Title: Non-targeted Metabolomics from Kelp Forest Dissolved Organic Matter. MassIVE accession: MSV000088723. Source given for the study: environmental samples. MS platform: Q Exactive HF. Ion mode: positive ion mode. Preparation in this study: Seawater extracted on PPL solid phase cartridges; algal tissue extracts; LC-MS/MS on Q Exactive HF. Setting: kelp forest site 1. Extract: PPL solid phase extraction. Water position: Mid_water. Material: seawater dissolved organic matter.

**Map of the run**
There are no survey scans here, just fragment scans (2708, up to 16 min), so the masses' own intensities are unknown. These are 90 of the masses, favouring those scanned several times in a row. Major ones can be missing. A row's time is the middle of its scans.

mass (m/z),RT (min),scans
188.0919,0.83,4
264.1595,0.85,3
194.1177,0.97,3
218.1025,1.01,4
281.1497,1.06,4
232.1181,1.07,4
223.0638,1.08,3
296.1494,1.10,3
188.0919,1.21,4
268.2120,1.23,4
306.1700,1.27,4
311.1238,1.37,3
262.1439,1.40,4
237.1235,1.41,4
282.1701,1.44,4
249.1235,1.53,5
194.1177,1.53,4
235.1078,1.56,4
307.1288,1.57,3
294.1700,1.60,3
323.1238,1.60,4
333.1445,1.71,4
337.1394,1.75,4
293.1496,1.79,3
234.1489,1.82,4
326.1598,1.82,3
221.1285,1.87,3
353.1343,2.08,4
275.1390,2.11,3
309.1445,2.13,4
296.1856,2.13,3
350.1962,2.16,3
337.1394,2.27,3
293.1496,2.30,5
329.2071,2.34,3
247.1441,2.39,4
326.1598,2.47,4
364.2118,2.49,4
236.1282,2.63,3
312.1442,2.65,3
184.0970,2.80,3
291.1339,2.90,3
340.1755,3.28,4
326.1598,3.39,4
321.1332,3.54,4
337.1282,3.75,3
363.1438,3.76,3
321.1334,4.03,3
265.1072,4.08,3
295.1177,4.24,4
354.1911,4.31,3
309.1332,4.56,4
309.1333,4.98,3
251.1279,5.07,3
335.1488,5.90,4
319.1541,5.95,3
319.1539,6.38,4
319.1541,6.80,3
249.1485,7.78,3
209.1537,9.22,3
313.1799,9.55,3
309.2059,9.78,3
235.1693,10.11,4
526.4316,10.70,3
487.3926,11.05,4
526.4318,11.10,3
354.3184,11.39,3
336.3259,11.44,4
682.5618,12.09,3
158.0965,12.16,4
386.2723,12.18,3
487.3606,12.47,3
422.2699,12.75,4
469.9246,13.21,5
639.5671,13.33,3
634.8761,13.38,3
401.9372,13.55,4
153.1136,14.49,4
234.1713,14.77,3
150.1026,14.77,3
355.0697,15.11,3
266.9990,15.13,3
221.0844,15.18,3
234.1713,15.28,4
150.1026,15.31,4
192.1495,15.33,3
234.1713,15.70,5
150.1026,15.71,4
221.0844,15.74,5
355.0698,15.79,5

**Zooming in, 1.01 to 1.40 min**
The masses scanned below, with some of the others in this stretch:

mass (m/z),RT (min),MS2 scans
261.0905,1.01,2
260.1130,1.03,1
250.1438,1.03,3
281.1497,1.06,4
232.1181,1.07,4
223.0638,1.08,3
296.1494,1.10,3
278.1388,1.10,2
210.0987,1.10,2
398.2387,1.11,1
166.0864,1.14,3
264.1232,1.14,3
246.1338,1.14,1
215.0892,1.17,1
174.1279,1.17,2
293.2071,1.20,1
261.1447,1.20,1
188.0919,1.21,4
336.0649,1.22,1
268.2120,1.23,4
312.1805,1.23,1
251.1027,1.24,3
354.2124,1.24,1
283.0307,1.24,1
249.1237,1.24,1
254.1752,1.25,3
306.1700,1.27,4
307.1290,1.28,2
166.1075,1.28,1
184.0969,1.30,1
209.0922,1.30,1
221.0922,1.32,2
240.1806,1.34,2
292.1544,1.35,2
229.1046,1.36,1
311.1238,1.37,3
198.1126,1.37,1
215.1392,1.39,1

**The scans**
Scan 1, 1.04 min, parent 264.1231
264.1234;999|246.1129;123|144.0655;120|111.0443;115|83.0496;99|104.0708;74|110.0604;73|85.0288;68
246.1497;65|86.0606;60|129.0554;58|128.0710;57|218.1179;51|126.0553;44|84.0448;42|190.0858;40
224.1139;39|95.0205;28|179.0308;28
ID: Ion formula C14H18NO4+; adduct and structure open. Estimated probability 1.00.
Peak formulas, by exact mass: 83.0496 = C5H7O+; 84.0448 = C4H6NO+; 85.0288 = C4H5O2+; 86.0606 = C4H8NO+; 104.0708 = C4H10NO2+; 110.0604 = C6H8NO+; 111.0443 = C6H7O2+; 126.0553 = C6H8NO2+; 128.0710 = C6H10NO2+; 129.0554 = C6H9O3+; 144.0655 = C6H10NO3+; 190.0858 = C11H12NO2+; 218.1179 = C13H16NO2+; 246.1129 = C14H16NO3+; 264.1234 = C14H18NO4+ (precursor)

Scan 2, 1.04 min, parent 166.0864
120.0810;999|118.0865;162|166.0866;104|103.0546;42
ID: Ion formula C9H12NO2+; adduct and structure open. Estimated probability 1.00. Class: Carboxylic acids and derivatives.
Peak formulas, by exact mass: 103.0546 = C8H7+; 120.0810 = C8H10N+; 166.0866 = C9H12NO2+ (precursor)

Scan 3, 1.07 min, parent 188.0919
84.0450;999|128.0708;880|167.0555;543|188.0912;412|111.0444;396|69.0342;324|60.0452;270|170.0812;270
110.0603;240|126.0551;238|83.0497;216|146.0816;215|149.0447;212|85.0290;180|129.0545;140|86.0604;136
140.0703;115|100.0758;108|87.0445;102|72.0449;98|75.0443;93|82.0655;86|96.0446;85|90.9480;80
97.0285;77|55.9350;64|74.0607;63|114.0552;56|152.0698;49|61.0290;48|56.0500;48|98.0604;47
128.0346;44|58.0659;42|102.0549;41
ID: Ion formula C8H14NO4+; adduct and structure open. Estimated probability 1.00. Class: Organooxygen compounds.
Peak formulas, by exact mass: 56.0500 = C3H6N+; 58.0659 = C3H8N+; 60.0452 = C2H6NO+; 61.0290 = C2H5O2+; 69.0342 = C4H5O+; 72.0449 = C3H6NO+; 74.0607 = C3H8NO+; 75.0443 = C3H7O2+; 82.0655 = C5H8N+; 83.0497 = C5H7O+; 84.0450 = C4H6NO+; 85.0290 = C4H5O2+; 86.0604 = C4H8NO+; 87.0445 = C4H7O2+; 96.0446 = C5H6NO+; 97.0285 = C5H5O2+; 98.0604 = C5H8NO+; 100.0758 = C5H10NO+; 102.0549 = C4H8NO2+; 110.0603 = C6H8NO+; 111.0444 = C6H7O2+; 114.0552 = C5H8NO2+; 126.0551 = C6H8NO2+; 128.0346 = C5H6NO3+; 128.0708 = C6H10NO2+; 129.0545 = C6H9O3+; 140.0703 = C7H10NO2+; 146.0816 = C6H12NO3+; 170.0812 = C8H12NO3+; 188.0912 = C8H14NO4+ (precursor)

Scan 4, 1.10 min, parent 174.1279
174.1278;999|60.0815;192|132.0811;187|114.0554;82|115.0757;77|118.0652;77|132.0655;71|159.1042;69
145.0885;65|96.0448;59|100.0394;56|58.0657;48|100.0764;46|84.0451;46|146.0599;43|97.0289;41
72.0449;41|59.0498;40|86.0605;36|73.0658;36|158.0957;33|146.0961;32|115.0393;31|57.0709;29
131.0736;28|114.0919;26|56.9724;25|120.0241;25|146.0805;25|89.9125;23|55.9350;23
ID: Ion formula C12H16N+; adduct and structure open.

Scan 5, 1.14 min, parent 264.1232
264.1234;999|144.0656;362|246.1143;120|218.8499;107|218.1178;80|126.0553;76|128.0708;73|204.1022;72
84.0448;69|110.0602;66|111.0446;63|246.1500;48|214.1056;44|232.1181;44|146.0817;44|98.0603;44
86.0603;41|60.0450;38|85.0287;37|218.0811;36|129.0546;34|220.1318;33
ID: Ion formula C14H18NO4+; adduct and structure open. Estimated probability 1.00.
Peak formulas, by exact mass: 60.0450 = C2H6NO+; 84.0448 = C4H6NO+; 85.0287 = C4H5O2+; 86.0603 = C4H8NO+; 98.0603 = C5H8NO+; 110.0602 = C6H8NO+; 111.0446 = C6H7O2+; 126.0553 = C6H8NO2+; 128.0708 = C6H10NO2+; 129.0546 = C6H9O3+; 144.0656 = C6H10NO3+; 146.0817 = C6H12NO3+; 204.1022 = C12H14NO2+; 218.0811 = C12H12NO3+; 218.1178 = C13H16NO2+; 264.1234 = C14H18NO4+ (precursor)

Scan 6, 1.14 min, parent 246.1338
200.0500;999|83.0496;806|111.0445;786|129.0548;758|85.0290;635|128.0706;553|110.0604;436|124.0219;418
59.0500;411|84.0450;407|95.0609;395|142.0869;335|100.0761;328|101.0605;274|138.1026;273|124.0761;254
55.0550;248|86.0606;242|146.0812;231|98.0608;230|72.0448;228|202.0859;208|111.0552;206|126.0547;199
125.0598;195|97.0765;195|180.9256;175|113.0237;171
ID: Ion formula C11H20NO5+; adduct and structure open. Estimated probability 0.97.
Peak formulas, by exact mass: 55.0550 = C4H7+; 59.0500 = C3H7O+; 72.0448 = C3H6NO+; 83.0496 = C5H7O+; 84.0450 = C4H6NO+; 85.0290 = C4H5O2+; 86.0606 = C4H8NO+; 98.0608 = C5H8NO+; 100.0761 = C5H10NO+; 101.0605 = C5H9O2+; 110.0604 = C6H8NO+; 111.0445 = C6H7O2+; 113.0237 = C5H5O3+; 124.0761 = C7H10NO+; 125.0598 = C7H9O2+; 126.0547 = C6H8NO2+; 128.0706 = C6H10NO2+; 129.0548 = C6H9O3+; 142.0869 = C7H12NO2+; 146.0812 = C6H12NO3+

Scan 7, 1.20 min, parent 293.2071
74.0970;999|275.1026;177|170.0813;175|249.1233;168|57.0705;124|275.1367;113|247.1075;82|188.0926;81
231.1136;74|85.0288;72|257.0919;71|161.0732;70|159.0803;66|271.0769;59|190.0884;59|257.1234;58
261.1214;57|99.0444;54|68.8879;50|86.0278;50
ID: Ion formula probably C13H29N2O5+. This ion alone may not settle the call. Estimated probability 0.79.
Peak formulas, by exact mass: 57.0705 = C4H9+; 74.0970 = C4H12N+; 85.0288 = C4H5O2+; 99.0444 = C5H7O2+; 159.0803 = C11H11O+

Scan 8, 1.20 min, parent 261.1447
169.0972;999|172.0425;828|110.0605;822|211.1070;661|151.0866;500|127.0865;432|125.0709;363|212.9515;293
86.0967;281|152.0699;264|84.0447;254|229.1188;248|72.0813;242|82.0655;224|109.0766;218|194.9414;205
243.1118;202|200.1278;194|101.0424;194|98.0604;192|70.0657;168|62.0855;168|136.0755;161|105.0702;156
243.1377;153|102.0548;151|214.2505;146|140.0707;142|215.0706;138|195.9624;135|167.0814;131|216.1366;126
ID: C11H21N2O5+; most likely C11H20N2O5 as [M+H]+. No structure assigned. Estimated probability 0.74.
Peak formulas, by exact mass: 70.0657 = C4H8N+; 72.0813 = C4H10N+; 82.0655 = C5H8N+; 84.0447 = C4H6NO+; 86.0967 = C5H12N+; 98.0604 = C5H8NO+; 102.0548 = C4H8NO2+; 105.0702 = C8H9+; 109.0766 = C6H9N2+; 110.0605 = C6H8NO+; 125.0709 = C6H9N2O+; 127.0865 = C6H11N2O+; 136.0755 = C8H10NO+; 140.0707 = C7H10NO2+; 151.0866 = C8H11N2O+; 152.0699 = C8H10NO2+; 167.0814 = C8H11N2O2+; 169.0972 = C8H13N2O2+; 200.1278 = C10H18NO3+; 229.1188 = C10H17N2O4+

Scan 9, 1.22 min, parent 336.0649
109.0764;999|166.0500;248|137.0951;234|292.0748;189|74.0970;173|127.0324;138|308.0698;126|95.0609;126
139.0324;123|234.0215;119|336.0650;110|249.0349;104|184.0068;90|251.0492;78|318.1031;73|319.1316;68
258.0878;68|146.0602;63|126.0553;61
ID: Ion formula probably C14H14N3O5S+. Estimated probability 0.53.
Peak formulas, by exact mass: 95.0609 = C5H7N2+; 109.0764 = C6H9N2+; 126.0553 = C6H8NO2+; 127.0324 = C5H7N2S+; 139.0324 = C6H7N2S+; 146.0602 = C9H8NO+; 166.0500 = C8H8NO3+; 184.0068 = C7H6NO3S+; 234.0215 = C11H8NO3S+; 251.0492 = C11H11N2O3S+; 258.0878 = C13H12N3O3+; 292.0748 = C13H14N3O3S+; 308.0698 = C13H14N3O4S+; 336.0650 = C14H14N3O5S+ (precursor)

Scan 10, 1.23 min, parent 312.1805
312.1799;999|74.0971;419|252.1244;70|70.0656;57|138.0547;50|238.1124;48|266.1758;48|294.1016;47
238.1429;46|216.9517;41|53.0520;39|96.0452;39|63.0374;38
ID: Ion formula probably C16H26NO5+. Estimated probability 0.76.
Peak formulas, by exact mass: 70.0656 = C4H8N+; 74.0971 = C4H12N+; 96.0452 = C5H6NO+; 138.0547 = C7H8NO2+; 252.1244 = C13H18NO4+; 266.1758 = C15H24NO3+; 312.1799 = C16H26NO5+ (precursor)

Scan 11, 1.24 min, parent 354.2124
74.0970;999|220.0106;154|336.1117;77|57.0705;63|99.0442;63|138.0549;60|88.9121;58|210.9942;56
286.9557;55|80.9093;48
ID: Tentative formulas, best first: C15H32NO8+, score 0.47. Fragments with one fitting formula: 138.0549 C7H8NO2+, 99.0442 C5H7O2+, 74.0970 C4H12N+.

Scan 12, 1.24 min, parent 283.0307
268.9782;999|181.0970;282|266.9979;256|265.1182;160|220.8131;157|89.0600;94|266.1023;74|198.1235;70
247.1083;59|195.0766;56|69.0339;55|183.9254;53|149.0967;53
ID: Likely inorganic or metal-containing ion. This scan alone may not settle the call. Estimated probability 0.78.

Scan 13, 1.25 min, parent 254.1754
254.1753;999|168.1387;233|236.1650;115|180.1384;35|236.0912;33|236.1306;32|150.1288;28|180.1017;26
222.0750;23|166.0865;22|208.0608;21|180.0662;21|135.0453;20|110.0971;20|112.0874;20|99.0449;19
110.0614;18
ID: Ion formula C14H24NO3+; adduct and structure open. Estimated probability 1.00.
Peak formulas, by exact mass: 99.0449 = C5H7O2+; 110.0971 = C7H12N+; 135.0453 = C8H7O2+; 150.1288 = C10H16N+; 166.0865 = C9H12NO2+; 168.1387 = C10H18NO+; 180.1017 = C10H14NO2+; 180.1384 = C11H18NO+; 236.1650 = C14H22NO2+; 254.1753 = C14H24NO3+ (precursor)

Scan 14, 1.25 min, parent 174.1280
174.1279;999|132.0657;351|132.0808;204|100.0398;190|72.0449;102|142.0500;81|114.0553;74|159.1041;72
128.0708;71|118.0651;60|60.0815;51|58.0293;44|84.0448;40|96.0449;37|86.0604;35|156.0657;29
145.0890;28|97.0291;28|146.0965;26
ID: Ion formula C12H16N+; adduct and structure open. This scan alone may not settle the call.

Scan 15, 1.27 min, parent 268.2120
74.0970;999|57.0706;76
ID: Ion formula probably C12H30NO5+. Estimated probability 0.58.
Peak formulas, by exact mass: 57.0706 = C4H9+

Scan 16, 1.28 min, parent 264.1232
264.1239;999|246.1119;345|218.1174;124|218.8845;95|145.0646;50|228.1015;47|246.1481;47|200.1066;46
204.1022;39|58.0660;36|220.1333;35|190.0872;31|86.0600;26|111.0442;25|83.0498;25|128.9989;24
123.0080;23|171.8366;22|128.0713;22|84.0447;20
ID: C14H18NO4+; most likely C14H17NO4 as [M+H]+. No structure assigned.

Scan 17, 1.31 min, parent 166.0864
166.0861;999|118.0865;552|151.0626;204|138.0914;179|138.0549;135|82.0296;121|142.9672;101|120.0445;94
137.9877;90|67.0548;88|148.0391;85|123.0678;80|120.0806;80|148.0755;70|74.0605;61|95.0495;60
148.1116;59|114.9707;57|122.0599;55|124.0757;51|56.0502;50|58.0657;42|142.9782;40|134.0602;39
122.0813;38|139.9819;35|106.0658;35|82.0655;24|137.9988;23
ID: Ion formula C9H12NO2+; adduct and structure open. Estimated probability 1.00.
Peak formulas, by exact mass: 56.0502 = C3H6N+; 58.0657 = C3H8N+; 67.0548 = C5H7+; 74.0605 = C3H8NO+; 82.0296 = C4H4NO+; 82.0655 = C5H8N+; 95.0495 = C6H7O+; 106.0658 = C7H8N+; 120.0445 = C7H6NO+; 120.0806 = C8H10N+; 122.0599 = C7H8NO+; 123.0678 = C7H9NO+•; 124.0757 = C7H10NO+; 134.0602 = C8H8NO+; 138.0549 = C7H8NO2+; 138.0914 = C8H12NO+; 148.0755 = C9H10NO+; 151.0626 = C8H9NO2+•; 166.0861 = C9H12NO2+ (precursor)

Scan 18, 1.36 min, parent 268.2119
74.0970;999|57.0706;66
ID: Ion formula probably C12H30NO5+. Estimated probability 0.58.
Peak formulas, by exact mass: 57.0706 = C4H9+

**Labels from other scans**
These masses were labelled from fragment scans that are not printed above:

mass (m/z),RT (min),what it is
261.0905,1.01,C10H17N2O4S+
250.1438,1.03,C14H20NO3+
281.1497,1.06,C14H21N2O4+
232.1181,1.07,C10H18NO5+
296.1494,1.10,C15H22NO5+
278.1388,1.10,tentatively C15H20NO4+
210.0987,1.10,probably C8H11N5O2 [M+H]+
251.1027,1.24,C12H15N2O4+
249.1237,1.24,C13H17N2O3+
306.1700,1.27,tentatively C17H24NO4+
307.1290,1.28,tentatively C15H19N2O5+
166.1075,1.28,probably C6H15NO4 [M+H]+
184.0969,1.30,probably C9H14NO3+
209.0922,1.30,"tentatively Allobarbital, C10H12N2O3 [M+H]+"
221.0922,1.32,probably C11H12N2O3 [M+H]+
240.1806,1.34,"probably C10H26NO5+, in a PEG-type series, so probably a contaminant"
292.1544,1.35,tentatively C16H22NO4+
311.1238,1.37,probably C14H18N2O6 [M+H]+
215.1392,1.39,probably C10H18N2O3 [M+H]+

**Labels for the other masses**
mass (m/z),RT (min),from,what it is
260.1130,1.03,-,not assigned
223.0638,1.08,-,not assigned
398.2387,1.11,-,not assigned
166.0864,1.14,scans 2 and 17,C9H12NO2+
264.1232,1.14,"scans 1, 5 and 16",probably C14H17NO4 [M+H]+
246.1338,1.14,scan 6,C11H20NO5+
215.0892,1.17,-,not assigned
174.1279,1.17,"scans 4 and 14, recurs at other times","probably C12H16N+ (perhaps background, or a peak's tail)"
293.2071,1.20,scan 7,tentatively C13H29N2O5+
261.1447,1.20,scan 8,probably C11H20N2O5 [M+H]+
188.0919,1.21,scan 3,C8H14NO4+
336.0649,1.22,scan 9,tentatively C14H14N3O5S+
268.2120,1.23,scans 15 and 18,tentatively C12H30NO5+
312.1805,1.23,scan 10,tentatively C16H26NO5+
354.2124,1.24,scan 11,not assigned
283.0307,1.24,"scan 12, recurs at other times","probably an inorganic or metal-containing ion (perhaps background, or a peak's tail)"
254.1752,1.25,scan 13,C14H24NO3+
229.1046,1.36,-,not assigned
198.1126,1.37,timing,probably [M+H-NH3]+ of the molecule that gives 215.1392 (C10H18N2O3)

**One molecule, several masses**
- At 1.39 min, 2 masses probably come from one molecule, C10H18N2O3: 215.1392 [M+H]+ and 198.1126 [M+H-NH3]+.